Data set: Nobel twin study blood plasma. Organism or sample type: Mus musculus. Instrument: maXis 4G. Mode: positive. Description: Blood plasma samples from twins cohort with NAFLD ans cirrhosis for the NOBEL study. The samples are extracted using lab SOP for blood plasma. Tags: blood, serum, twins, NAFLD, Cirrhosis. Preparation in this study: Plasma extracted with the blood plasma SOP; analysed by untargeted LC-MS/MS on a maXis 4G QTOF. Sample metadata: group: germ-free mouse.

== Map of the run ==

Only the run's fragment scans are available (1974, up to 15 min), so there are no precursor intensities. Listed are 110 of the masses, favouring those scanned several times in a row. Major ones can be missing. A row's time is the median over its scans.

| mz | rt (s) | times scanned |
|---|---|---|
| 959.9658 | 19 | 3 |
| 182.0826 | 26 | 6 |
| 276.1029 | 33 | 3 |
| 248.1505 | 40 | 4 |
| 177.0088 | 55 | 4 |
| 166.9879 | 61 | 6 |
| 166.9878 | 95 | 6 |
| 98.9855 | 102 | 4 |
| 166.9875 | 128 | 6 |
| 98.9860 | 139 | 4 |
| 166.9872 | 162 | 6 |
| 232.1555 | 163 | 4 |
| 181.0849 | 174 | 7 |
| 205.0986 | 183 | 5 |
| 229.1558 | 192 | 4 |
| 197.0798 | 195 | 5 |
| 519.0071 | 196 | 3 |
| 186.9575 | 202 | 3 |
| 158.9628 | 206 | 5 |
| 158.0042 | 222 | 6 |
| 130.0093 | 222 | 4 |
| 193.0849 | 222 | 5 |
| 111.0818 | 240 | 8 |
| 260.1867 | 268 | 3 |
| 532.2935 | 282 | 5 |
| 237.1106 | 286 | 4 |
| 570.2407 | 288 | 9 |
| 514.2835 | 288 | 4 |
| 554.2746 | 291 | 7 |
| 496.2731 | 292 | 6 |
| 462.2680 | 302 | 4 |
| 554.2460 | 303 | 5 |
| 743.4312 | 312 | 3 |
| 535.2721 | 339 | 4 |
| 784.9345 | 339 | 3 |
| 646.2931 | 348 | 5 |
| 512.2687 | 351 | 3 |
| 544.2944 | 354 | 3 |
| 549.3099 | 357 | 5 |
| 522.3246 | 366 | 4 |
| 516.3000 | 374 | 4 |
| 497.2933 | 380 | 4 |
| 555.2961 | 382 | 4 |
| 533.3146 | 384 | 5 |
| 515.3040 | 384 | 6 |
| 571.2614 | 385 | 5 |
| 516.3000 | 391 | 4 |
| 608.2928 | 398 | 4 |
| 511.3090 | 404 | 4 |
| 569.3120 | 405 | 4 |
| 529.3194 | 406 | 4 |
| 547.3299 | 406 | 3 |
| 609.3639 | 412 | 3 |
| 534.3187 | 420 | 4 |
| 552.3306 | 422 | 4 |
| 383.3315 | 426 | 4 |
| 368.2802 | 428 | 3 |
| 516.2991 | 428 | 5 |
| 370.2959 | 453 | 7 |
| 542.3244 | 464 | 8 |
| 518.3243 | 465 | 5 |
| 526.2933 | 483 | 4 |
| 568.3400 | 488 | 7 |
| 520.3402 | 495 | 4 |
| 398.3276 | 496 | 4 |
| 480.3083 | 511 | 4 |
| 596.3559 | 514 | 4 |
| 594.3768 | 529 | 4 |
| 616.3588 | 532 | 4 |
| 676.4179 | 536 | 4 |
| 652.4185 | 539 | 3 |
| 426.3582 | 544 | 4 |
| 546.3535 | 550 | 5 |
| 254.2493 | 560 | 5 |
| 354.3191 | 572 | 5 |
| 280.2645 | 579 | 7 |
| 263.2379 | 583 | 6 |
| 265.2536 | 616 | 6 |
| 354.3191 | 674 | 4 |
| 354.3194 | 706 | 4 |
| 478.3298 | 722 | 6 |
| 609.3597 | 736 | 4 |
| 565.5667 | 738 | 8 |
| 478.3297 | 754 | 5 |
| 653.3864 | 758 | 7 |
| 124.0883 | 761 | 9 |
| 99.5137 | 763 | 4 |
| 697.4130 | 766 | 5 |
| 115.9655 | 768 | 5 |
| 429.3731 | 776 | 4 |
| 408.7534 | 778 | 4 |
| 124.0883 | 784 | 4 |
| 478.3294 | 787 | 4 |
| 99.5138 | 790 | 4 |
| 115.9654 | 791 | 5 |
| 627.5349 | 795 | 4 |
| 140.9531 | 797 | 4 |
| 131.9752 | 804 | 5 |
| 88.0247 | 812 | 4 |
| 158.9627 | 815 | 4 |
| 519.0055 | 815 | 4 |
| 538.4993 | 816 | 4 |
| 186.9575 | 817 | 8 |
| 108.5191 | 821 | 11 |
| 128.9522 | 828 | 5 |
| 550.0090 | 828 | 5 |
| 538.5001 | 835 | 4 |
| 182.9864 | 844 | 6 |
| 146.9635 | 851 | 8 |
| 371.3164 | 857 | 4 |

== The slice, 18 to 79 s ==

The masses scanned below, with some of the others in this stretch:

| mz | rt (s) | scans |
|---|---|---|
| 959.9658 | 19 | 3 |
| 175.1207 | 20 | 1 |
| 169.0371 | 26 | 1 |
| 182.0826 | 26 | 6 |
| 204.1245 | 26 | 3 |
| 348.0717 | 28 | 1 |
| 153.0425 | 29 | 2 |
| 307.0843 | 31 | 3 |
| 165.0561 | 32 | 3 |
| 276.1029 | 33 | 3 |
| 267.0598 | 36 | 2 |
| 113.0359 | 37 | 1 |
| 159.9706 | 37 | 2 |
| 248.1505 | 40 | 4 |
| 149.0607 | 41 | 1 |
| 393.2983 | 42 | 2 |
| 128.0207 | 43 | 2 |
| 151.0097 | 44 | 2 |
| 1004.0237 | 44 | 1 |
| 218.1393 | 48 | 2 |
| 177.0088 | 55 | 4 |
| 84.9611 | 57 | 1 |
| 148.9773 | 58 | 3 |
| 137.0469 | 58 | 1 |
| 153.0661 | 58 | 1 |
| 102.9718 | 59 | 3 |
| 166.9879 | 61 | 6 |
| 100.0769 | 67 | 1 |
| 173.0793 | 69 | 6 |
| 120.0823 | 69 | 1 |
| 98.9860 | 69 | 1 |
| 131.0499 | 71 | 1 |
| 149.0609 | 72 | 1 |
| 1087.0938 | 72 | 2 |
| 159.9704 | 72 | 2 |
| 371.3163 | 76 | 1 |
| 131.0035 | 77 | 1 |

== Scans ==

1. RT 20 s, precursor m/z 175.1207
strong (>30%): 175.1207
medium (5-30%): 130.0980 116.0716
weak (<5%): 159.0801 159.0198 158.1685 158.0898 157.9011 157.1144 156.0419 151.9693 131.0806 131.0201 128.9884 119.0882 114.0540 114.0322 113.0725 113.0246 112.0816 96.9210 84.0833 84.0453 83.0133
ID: Small ions: 130.0980 C5H12N3O+, 116.0716 C5H10NO2+, 113.0725 C5H9N2O+, 84.0453 C4H6NO+. No confident formula. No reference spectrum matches.

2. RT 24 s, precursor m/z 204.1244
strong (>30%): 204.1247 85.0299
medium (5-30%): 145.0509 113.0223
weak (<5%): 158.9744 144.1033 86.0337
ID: The ion is C9H18NO4+.
Peaks: 204.1247 = precursor; 145.0509 = C6H9O4+ (loss of C3H9N); 144.1033 = C7H14NO2+ (loss of C2H4O2); 85.0299 = C4H5O2+

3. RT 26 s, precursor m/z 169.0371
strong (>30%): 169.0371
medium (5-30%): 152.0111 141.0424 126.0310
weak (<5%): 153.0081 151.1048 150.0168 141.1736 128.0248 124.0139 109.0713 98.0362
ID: Tentative composition C3H10N2O4P+. Possibly formed in the source.
Peaks: 169.0371 = precursor; 152.0111 = C3H7NO4P+ (loss of NH3); 141.0424 = C2H10N2O3P+ (loss of CO)

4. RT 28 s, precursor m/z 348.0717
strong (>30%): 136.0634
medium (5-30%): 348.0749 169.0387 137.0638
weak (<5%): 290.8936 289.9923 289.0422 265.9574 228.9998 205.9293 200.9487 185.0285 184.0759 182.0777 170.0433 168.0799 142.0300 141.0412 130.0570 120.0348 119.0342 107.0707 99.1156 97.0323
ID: Likely formula C10H14N5O7P ([M+H]+, ion C10H15N5O7P+).
Peaks: 348.0749 = precursor; 169.0387 = C3H10N2O4P+
Possible structures for C10H14N5O7P [M+H]+ (probability): adenosine 5'-monophosphate, Nc1ncnc2c1ncn2C1OC(COP(=O)(O)O)C(O)C1O 26%; 2'-Adenylic acid, Nc1ncnc2c1ncn2C1OC(CO)C(O)C1OP(=O)(O)O 7%; 3'-AMP, Nc1ncnc2c1ncn2C1OC(CO)C(OP(=O)(O)O)C1O 3%; none of these 64%

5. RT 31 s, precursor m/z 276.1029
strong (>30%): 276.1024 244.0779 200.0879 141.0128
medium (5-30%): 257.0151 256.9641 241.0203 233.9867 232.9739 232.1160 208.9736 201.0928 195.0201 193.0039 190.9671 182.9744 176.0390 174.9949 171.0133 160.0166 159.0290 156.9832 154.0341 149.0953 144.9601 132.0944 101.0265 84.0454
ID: Precursor loses CH4O to 244.0779. Small ions: 84.0454 C4H6NO+. No confident formula. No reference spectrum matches.

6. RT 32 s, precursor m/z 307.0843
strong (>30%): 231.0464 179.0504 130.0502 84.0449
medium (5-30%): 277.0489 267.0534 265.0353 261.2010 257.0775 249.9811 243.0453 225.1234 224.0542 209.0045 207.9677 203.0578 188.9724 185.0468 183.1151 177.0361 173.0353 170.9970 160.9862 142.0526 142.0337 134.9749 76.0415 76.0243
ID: Small ions: 84.0449 C4H6NO+. Possible markers: 84.0449 (glutamate or glutamine fragment). Candidate ion formulas, none certain: C15H16ClN2O3+, score 0.14. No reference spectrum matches.

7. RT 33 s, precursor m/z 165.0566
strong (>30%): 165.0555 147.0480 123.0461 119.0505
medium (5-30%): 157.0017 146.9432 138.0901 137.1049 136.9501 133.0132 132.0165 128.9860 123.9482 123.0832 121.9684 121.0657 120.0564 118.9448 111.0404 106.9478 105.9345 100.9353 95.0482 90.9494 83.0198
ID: Precursor loses H2O to 147.0480, C2H2O to 123.0461. No confident formula. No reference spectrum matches.

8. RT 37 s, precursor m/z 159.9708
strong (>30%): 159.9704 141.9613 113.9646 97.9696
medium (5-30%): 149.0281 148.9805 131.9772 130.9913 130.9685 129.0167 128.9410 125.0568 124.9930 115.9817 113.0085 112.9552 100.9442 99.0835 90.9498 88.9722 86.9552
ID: Likely inorganic or metal-containing ion.

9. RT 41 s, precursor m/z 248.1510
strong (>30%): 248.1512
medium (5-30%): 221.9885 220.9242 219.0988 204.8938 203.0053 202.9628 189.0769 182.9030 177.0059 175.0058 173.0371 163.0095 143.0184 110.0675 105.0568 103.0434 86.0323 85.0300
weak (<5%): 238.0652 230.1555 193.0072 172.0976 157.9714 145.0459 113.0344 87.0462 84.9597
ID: Tentative composition C11H22NO5+. This scan alone may not settle the call.

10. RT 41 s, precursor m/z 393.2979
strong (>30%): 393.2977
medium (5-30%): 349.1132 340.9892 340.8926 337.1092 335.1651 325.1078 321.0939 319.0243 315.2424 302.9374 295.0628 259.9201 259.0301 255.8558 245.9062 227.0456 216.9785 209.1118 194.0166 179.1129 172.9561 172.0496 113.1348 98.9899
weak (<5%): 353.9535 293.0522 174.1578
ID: The ion is C22H42NaO4+. This ion alone may not settle the call.

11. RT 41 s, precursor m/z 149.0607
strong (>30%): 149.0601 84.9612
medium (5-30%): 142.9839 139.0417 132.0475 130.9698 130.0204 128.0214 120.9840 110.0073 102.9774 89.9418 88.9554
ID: Tentative composition C9H9O2+. This scan alone may not settle the call. Some main peaks are unassigned, so the spectrum may be mixed.

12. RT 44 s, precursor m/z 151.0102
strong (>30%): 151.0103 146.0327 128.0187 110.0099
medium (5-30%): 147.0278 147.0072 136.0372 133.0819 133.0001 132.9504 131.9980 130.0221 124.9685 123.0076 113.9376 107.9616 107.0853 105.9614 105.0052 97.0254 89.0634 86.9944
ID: Precursor loses H2O to 133.0001, CH2O2 to 105.0052, CH2O2 + H2O to 86.9944. No confident formula. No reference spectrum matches.

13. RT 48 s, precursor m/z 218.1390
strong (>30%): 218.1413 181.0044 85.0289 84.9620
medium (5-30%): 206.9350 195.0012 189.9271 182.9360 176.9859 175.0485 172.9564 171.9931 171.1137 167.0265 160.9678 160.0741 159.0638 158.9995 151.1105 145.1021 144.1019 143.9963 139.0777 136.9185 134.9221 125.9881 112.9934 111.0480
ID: The ion is C10H20NO4+. Some main peaks are unassigned, so the spectrum may be mixed.

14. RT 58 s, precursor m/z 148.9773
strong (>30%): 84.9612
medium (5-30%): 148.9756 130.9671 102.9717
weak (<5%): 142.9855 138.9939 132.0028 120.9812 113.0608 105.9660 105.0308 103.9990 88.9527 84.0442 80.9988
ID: Probably not a sample metabolite as such: iron adduct ion, FeC2H7NO3+.

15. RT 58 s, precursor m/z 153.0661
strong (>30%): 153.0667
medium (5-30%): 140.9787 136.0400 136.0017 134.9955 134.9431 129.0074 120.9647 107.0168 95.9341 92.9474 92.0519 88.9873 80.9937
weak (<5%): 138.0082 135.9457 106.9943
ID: Tentative composition C7H9N2O2+.

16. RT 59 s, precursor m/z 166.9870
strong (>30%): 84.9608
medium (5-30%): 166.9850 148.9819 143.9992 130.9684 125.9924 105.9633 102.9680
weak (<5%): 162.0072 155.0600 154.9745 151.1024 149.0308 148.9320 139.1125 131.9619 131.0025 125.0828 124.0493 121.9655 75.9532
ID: Likely inorganic or metal-containing ion.

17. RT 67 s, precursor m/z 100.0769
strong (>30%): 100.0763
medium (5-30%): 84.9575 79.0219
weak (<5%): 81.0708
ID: Tentative composition C5H10NO+.

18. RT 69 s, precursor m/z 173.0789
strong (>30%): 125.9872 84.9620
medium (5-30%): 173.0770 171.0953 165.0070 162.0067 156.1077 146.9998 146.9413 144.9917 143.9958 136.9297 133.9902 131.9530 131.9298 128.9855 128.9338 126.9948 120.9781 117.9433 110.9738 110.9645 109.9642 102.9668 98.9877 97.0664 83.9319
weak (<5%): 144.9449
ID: Likely inorganic or metal-containing ion. This scan alone may not settle the call.

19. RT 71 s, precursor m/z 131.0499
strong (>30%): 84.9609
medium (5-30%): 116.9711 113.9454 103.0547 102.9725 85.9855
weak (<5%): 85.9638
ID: The ion is C9H7O+. This scan alone may not settle the call. Some main peaks are unassigned, so the spectrum may be mixed.

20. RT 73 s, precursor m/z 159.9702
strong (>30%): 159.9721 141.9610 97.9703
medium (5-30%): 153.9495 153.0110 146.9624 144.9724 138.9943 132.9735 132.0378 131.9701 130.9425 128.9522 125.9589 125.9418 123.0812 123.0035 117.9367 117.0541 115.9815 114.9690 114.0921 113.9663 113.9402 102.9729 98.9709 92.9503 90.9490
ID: Tentative composition C4H2NO4S+. This scan alone may not settle the call.

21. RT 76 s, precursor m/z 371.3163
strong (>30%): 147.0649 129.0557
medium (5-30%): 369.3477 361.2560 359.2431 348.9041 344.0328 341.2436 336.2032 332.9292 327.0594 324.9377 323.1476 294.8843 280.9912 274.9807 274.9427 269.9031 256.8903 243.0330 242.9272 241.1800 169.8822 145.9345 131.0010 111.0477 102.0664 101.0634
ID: The ion is C22H43O4+. Some main peaks are unassigned, so the spectrum may be mixed.

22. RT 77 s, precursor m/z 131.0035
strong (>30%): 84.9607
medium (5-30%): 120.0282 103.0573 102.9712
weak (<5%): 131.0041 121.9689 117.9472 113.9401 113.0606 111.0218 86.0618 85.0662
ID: Likely inorganic or metal-containing ion.

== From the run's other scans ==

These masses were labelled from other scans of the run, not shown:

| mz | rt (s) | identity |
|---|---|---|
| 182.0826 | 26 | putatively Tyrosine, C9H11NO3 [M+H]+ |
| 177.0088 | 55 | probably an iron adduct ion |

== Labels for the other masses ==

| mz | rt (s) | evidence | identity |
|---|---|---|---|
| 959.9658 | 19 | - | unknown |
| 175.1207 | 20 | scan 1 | unknown |
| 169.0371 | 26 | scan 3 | tentatively C3H10N2O4P+ |
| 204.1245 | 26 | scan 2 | C9H18NO4+ |
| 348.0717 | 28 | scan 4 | probably C10H14N5O7P [M+H]+ |
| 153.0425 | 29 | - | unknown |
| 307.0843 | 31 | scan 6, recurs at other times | unknown (perhaps background, or a peak's tail) |
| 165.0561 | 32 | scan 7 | unknown |
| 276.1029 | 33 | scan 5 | unknown |
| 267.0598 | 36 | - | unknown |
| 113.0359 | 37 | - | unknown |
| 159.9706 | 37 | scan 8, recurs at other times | probably an inorganic or metal-containing ion (perhaps background, or a peak's tail) |
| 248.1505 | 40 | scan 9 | tentatively C11H22NO5+ |
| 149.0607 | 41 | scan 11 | tentatively C9H9O2+ (the spectrum may be mixed) |
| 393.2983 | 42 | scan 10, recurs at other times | probably C22H42NaO4+ (perhaps background, or a peak's tail) |
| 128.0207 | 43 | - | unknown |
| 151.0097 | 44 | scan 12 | unknown |
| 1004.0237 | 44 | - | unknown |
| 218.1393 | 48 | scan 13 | probably C10H20NO4+ (the spectrum may be mixed) |
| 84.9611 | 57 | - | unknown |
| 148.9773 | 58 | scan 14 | probably an iron adduct ion |
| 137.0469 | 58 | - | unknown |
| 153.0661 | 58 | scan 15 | tentatively C7H9N2O2+ |
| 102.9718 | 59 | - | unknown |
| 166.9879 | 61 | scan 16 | probably an inorganic or metal-containing ion |
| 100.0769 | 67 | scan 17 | tentatively C5H10NO+ |
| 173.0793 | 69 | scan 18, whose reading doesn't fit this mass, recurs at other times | unknown (perhaps background, or a peak's tail) |
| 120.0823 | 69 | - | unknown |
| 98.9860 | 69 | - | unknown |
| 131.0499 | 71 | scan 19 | probably C9H7O+ (the spectrum may be mixed) |
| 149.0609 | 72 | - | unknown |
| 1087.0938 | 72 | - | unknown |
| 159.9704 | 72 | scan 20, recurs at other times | tentatively C4H2NO4S+ (perhaps background, or a peak's tail) |
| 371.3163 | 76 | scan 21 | probably C22H43O4+ (the spectrum may be mixed) |
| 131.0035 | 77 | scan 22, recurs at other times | probably an inorganic or metal-containing ion (perhaps background, or a peak's tail) |